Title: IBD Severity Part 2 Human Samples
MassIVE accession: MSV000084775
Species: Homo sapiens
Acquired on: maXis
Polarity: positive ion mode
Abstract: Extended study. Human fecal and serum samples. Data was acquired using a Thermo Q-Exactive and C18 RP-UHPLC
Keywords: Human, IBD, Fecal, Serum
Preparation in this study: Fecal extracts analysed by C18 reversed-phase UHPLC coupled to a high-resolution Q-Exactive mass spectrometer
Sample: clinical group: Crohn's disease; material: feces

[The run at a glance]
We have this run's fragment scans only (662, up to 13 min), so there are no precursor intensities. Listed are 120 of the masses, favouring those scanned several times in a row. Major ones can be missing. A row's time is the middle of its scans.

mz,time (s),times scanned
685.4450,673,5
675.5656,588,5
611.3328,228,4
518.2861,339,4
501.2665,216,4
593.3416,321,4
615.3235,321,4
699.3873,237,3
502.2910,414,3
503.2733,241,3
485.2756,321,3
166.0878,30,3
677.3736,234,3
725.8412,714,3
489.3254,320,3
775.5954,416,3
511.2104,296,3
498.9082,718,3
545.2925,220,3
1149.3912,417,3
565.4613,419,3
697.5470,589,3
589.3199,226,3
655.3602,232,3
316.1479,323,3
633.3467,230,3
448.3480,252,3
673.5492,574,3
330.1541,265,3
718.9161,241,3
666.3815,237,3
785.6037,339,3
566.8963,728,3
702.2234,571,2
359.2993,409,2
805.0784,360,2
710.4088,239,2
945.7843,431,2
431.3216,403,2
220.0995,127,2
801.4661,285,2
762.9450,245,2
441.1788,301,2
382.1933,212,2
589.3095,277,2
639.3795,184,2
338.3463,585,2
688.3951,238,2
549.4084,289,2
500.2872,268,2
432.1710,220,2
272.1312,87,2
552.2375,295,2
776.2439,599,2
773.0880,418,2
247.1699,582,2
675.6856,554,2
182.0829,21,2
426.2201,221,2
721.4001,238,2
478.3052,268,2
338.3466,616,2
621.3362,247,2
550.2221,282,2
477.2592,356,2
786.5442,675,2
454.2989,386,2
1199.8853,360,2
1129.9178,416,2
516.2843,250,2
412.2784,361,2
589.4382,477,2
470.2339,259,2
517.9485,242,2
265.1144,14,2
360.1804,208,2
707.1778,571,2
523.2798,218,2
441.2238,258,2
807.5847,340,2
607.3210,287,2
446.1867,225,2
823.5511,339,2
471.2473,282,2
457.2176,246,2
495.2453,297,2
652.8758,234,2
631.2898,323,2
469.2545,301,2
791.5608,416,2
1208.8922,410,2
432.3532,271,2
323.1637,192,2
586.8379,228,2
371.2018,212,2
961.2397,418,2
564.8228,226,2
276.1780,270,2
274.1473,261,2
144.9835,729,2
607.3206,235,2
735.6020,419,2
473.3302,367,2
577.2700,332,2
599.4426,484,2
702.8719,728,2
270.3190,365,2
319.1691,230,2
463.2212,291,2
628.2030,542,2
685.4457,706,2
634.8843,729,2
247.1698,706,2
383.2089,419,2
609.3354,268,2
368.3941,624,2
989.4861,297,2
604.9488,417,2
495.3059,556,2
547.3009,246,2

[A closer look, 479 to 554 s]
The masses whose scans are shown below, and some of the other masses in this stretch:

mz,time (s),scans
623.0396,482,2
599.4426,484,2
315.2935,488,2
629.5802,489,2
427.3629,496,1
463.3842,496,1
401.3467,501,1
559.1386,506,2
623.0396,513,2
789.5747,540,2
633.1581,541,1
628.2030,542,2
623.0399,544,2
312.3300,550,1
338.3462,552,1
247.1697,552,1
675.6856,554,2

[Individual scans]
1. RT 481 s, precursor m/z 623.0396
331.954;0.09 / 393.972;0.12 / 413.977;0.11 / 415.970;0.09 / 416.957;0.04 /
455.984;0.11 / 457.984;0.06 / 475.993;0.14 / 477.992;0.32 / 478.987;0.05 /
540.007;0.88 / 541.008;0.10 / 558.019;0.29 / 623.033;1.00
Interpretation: Reads as inorganic or metal-containing ion. This scan alone may not settle the call.

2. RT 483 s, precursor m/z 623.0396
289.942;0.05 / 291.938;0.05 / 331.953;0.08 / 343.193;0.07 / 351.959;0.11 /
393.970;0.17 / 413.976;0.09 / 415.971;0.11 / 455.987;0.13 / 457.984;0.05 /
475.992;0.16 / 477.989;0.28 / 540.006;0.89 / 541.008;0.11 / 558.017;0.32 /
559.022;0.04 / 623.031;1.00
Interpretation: Reads as inorganic or metal-containing ion. This scan alone may not settle the call.

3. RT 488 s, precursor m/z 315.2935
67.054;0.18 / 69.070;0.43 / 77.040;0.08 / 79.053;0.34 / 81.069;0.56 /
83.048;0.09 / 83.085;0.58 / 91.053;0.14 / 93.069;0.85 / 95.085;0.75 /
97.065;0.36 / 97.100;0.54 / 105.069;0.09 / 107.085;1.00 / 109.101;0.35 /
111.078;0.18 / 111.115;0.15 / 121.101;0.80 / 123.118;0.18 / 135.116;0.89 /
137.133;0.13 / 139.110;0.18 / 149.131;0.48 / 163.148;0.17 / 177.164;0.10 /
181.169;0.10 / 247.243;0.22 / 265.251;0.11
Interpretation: Ion formula probably C19H39O3+. Another ion of the same compound would help confirm this.
Peaks:
  67.054: C5H7+
  69.070: C5H9+
  77.040: C6H5+
  79.053: C6H7+
  81.069: C6H9+
  83.048: C5H7O+
  83.085: C6H11+
  91.053: C7H7+
  93.069: C7H9+
  95.085: C7H11+
  97.065: C6H9O+
  97.100: C7H13+
  105.069: C8H9+
  107.085: C8H11+
  109.101: C8H13+
  111.078: C7H11O+
  111.115: C8H15+
  121.101: C9H13+
  123.118: C9H15+
  135.116: C10H15+
  137.133: C10H17+
  139.110: C9H15O+
  149.131: C11H17+
  163.148: C12H19+
  247.243: C18H31+
  265.251: C18H33O+

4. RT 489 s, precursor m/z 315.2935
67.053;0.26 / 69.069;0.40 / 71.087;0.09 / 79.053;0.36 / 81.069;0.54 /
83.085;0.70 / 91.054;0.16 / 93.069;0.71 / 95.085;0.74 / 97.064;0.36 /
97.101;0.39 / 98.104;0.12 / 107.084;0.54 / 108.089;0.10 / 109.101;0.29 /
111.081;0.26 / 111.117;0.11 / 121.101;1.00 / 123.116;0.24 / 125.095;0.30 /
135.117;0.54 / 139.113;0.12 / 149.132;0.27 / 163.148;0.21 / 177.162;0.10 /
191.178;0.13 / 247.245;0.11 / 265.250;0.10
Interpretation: Ion C19H39O3+, likely [M+H]+ of C19H38O3; structure open.
Peaks:
  67.053: C5H7+
  69.069: C5H9+
  71.087: C5H11+
  79.053: C6H7+
  81.069: C6H9+
  83.085: C6H11+
  91.054: C7H7+
  93.069: C7H9+
  95.085: C7H11+
  97.064: C6H9O+
  97.101: C7H13+
  107.084: C8H11+
  109.101: C8H13+
  111.081: C7H11O+
  111.117: C8H15+
  121.101: C9H13+
  123.116: C9H15+
  125.095: C8H13O+
  135.117: C10H15+
  139.113: C9H15O+
  149.132: C11H17+
  163.148: C12H19+
  265.250: C18H33O+

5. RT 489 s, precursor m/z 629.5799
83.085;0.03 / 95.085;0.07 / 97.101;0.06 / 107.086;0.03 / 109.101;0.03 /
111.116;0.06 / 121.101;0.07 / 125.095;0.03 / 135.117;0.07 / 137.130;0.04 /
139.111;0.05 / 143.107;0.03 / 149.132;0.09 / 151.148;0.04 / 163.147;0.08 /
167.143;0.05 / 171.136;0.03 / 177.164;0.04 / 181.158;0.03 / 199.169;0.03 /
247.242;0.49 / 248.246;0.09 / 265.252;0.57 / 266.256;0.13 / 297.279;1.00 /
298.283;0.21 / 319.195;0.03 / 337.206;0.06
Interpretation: Ion formula probably C38H77O6+. This scan alone may not settle the call.
Peaks:
  95.085: C7H11+
  97.101: C7H13+
  111.116: C8H15+
  121.101: C9H13+
  135.117: C10H15+
  139.111: C9H15O+
  149.132: C11H17+
  151.148: C11H19+
  163.147: C12H19+
  167.143: C11H19O+
  177.164: C13H21+
  247.242: C18H31+
  265.252: C18H33O+
  297.279: C19H37O2+
Chance of each structure for C19H38O3 [2M+H]+:
  0.14 Methyl 12-hydroxyoctadecanoate, CCCCCCC(O)CCCCCCCCCCC(=O)OC
  0.10 methyl 11-hydroxyoctadecanoate, CCCCCCCC(O)CCCCCCCCCC(=O)OC
  0.09 methyl 10-hydroxyoctadecanoate, CCCCCCCCC(O)CCCCCCCCC(=O)OC
  0.04 methyl (9R)-9-hydroxyoctadecanoate, CCCCCCCCCC(O)CCCCCCCC(=O)OC
  0.03 methyl 14-hydroxyoctadecanoate, CCCCC(O)CCCCCCCCCCCCC(=O)OC
  0.60 none of these

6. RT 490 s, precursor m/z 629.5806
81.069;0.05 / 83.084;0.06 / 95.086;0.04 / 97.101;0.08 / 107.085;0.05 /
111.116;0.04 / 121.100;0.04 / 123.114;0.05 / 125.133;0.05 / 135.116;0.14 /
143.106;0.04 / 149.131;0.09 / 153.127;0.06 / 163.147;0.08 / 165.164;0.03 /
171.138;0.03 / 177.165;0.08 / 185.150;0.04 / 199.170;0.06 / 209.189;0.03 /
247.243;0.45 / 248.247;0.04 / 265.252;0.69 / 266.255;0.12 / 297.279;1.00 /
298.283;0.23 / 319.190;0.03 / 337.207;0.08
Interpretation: Ion formula probably C38H77O6+. This scan alone may not settle the call.
Peaks:
  81.069: C6H9+
  83.084: C6H11+
  97.101: C7H13+
  107.085: C8H11+
  111.116: C8H15+
  125.133: C9H17+
  135.116: C10H15+
  149.131: C11H17+
  153.127: C10H17O+
  163.147: C12H19+
  199.170: C12H23O2+
  247.243: C18H31+
  265.252: C18H33O+
  297.279: C19H37O2+

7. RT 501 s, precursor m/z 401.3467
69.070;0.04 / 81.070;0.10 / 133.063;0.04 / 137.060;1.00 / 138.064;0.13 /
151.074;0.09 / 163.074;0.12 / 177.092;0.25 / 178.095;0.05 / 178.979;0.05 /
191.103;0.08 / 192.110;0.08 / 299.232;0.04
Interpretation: The ion is C27H45O2+. Class: Prenol lipids. This scan alone may not settle the call.
Peaks:
  69.070: C5H9+
  81.070: C6H9+
  133.063: C9H9O+
  137.060: C8H9O2+
  151.074: C9H11O2+
  163.074: C10H11O2+
  177.092: C11H13O2+
Chance of each structure for C27H44O2 [M+H]+:
  0.28 CC(=CCCC1(C)CCc2cc(O)cc(C)c2O1)CCCC(C)CCCC(C)C
  0.72 none of these

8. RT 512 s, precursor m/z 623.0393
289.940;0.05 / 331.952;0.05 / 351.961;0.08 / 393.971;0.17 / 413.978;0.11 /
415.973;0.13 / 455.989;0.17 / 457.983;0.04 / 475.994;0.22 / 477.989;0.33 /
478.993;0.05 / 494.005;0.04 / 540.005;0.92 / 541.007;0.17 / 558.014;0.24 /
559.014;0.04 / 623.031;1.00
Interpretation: Reads as inorganic or metal-containing ion. This scan alone may not settle the call.

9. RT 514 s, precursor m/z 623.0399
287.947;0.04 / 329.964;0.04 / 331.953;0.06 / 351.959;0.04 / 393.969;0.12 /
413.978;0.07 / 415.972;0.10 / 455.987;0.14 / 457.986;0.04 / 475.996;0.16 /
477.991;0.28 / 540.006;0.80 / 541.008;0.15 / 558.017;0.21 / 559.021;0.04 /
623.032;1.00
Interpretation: Reads as inorganic or metal-containing ion. This scan alone may not settle the call.

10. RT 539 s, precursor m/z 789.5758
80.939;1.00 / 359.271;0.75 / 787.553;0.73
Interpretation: Ion formula probably C48H78NaO7+. Another ion of the same compound would help confirm this.

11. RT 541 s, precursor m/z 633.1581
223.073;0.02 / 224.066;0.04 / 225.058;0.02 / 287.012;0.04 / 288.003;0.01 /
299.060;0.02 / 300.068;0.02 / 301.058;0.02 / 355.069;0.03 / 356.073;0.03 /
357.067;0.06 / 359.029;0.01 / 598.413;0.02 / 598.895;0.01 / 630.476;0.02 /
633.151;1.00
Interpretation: Reads as siloxane background ion. This scan alone may not settle the call.

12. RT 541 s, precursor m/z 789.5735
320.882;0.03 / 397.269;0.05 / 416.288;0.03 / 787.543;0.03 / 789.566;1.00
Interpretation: Ion C48H78NaO7+, likely [M+Na]+ of C48H78O7; structure open. Class: Steroids and steroid derivatives. Another ion of the same compound would help confirm this.

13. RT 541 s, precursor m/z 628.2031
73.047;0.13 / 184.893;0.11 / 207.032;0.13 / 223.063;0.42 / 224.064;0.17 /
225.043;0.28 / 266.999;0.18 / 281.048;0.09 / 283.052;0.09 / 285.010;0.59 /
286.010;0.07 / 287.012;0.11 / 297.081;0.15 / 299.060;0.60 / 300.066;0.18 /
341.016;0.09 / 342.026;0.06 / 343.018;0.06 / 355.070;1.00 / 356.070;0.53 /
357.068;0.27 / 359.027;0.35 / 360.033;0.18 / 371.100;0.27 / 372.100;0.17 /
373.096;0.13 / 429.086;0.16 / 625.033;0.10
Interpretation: Reads as siloxane background ion.

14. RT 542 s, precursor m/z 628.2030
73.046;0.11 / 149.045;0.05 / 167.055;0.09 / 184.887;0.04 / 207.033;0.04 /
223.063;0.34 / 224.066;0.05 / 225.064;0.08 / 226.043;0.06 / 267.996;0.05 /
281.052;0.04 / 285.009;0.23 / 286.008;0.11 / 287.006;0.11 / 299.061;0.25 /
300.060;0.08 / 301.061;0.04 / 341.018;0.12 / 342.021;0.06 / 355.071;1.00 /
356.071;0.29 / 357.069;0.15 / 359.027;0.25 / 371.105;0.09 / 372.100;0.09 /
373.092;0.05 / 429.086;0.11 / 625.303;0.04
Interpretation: Reads as siloxane background ion. This scan alone may not settle the call.

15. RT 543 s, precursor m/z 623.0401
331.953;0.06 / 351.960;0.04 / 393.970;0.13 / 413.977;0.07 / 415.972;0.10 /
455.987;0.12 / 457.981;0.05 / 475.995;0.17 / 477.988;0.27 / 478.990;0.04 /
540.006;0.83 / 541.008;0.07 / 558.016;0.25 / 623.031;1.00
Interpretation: Reads as inorganic or metal-containing ion. This scan alone may not settle the call.

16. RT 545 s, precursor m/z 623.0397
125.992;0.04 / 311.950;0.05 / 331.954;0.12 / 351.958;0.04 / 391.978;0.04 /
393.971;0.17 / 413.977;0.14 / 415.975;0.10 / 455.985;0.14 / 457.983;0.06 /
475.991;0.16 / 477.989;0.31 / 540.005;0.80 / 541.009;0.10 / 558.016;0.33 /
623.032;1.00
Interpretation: Reads as inorganic or metal-containing ion. This scan alone may not settle the call.

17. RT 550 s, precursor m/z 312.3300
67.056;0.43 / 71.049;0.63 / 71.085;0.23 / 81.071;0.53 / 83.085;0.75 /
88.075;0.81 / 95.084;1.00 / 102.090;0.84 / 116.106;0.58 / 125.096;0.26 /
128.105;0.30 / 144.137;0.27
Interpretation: Ion formula probably C20H42NO+. This scan alone may not settle the call.
Peaks:
  67.056: C5H7+
  71.049: C4H7O+
  71.085: C5H11+
  81.071: C6H9+
  83.085: C6H11+
  88.075: C4H10NO+
  95.084: C7H11+
  102.090: C5H12NO+
  116.106: C6H14NO+
  125.096: C8H13O+
  128.105: C7H14NO+
  144.137: C8H18NO+
Chance of each structure for C20H41NO [M+H]+:
  0.15 Icosanamide, CCCCCCCCCCCCCCCCCCCC(N)=O
  0.03 amylamine-C15:0, CCCCCCCCCCCCCCC(=O)NCCCCC
  0.82 none of these

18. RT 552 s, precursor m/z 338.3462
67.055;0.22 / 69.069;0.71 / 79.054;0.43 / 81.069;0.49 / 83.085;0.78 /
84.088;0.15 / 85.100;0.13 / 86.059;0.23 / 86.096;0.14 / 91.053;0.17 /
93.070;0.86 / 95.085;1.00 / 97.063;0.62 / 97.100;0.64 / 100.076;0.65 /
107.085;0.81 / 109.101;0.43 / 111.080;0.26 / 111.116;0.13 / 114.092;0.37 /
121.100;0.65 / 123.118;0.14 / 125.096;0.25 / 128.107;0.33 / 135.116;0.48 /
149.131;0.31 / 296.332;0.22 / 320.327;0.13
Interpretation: Ion C22H44NO+, likely [M+H]+ of C22H43NO; structure open. This scan alone may not settle the call.
Peaks:
  67.055: C5H7+
  69.069: C5H9+
  79.054: C6H7+
  81.069: C6H9+
  83.085: C6H11+
  85.100: C6H13+
  86.059: C4H8NO+
  86.096: C5H12N+
  91.053: C7H7+
  93.070: C7H9+
  95.085: C7H11+
  97.063: C6H9O+
  97.100: C7H13+
  100.076: C5H10NO+
  107.085: C8H11+
  109.101: C8H13+
  111.080: C7H11O+
  111.116: C8H15+
  114.092: C6H12NO+
  121.100: C9H13+
  125.096: C8H13O+
  128.107: C7H14NO+
  135.116: C10H15+
  149.131: C11H17+
  296.332: C20H42N+ loss of C2H2O
  320.327: C22H42N+ loss of H2O

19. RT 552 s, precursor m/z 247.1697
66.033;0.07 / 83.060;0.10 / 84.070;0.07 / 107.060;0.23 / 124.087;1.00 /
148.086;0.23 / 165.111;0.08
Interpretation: Ion formula probably C12H19N6+.
Peaks:
  66.033: C4H4N+
  83.060: C4H7N2+
  107.060: C6H7N2+
  124.087: C6H10N3+
  148.086: C8H10N3+ loss of C4H9N3
  165.111: C8H13N4+ loss of C4H6N2

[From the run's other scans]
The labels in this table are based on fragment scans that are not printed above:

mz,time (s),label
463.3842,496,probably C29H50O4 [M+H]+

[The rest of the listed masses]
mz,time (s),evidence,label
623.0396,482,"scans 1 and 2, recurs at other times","probably an inorganic or metal-containing ion (perhaps background, or a peak's tail)"
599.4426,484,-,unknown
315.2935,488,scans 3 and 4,probably C19H38O3 [M+H]+
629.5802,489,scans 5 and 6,tentatively C38H77O6+
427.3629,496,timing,probably [M+H-2H2O]+ of the molecule that gives 463.3842 (C29H50O4)
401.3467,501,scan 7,probably C27H45O2+
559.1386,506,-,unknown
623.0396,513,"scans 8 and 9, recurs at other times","probably an inorganic or metal-containing ion (perhaps background, or a peak's tail)"
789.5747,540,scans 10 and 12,probably C48H78O7 [M+Na]+
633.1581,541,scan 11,probably a siloxane background ion
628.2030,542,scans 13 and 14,probably a siloxane background ion
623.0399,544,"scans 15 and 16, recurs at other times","probably an inorganic or metal-containing ion (perhaps background, or a peak's tail)"
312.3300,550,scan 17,tentatively C20H42NO+
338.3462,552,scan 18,probably C22H43NO [M+H]+
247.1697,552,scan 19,tentatively C12H19N6+
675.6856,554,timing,probably [2M+H]+ of the molecule that gives 338.3462 (C22H43NO)

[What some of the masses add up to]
- At 496 s, 2 masses probably come from one molecule, C29H50O4: 463.3842 [M+H]+ and 427.3629 [M+H-2H2O]+.
- At 552 s, 2 masses probably come from one molecule, C22H43NO: 338.3462 [M+H]+ and 675.6856 [2M+H]+.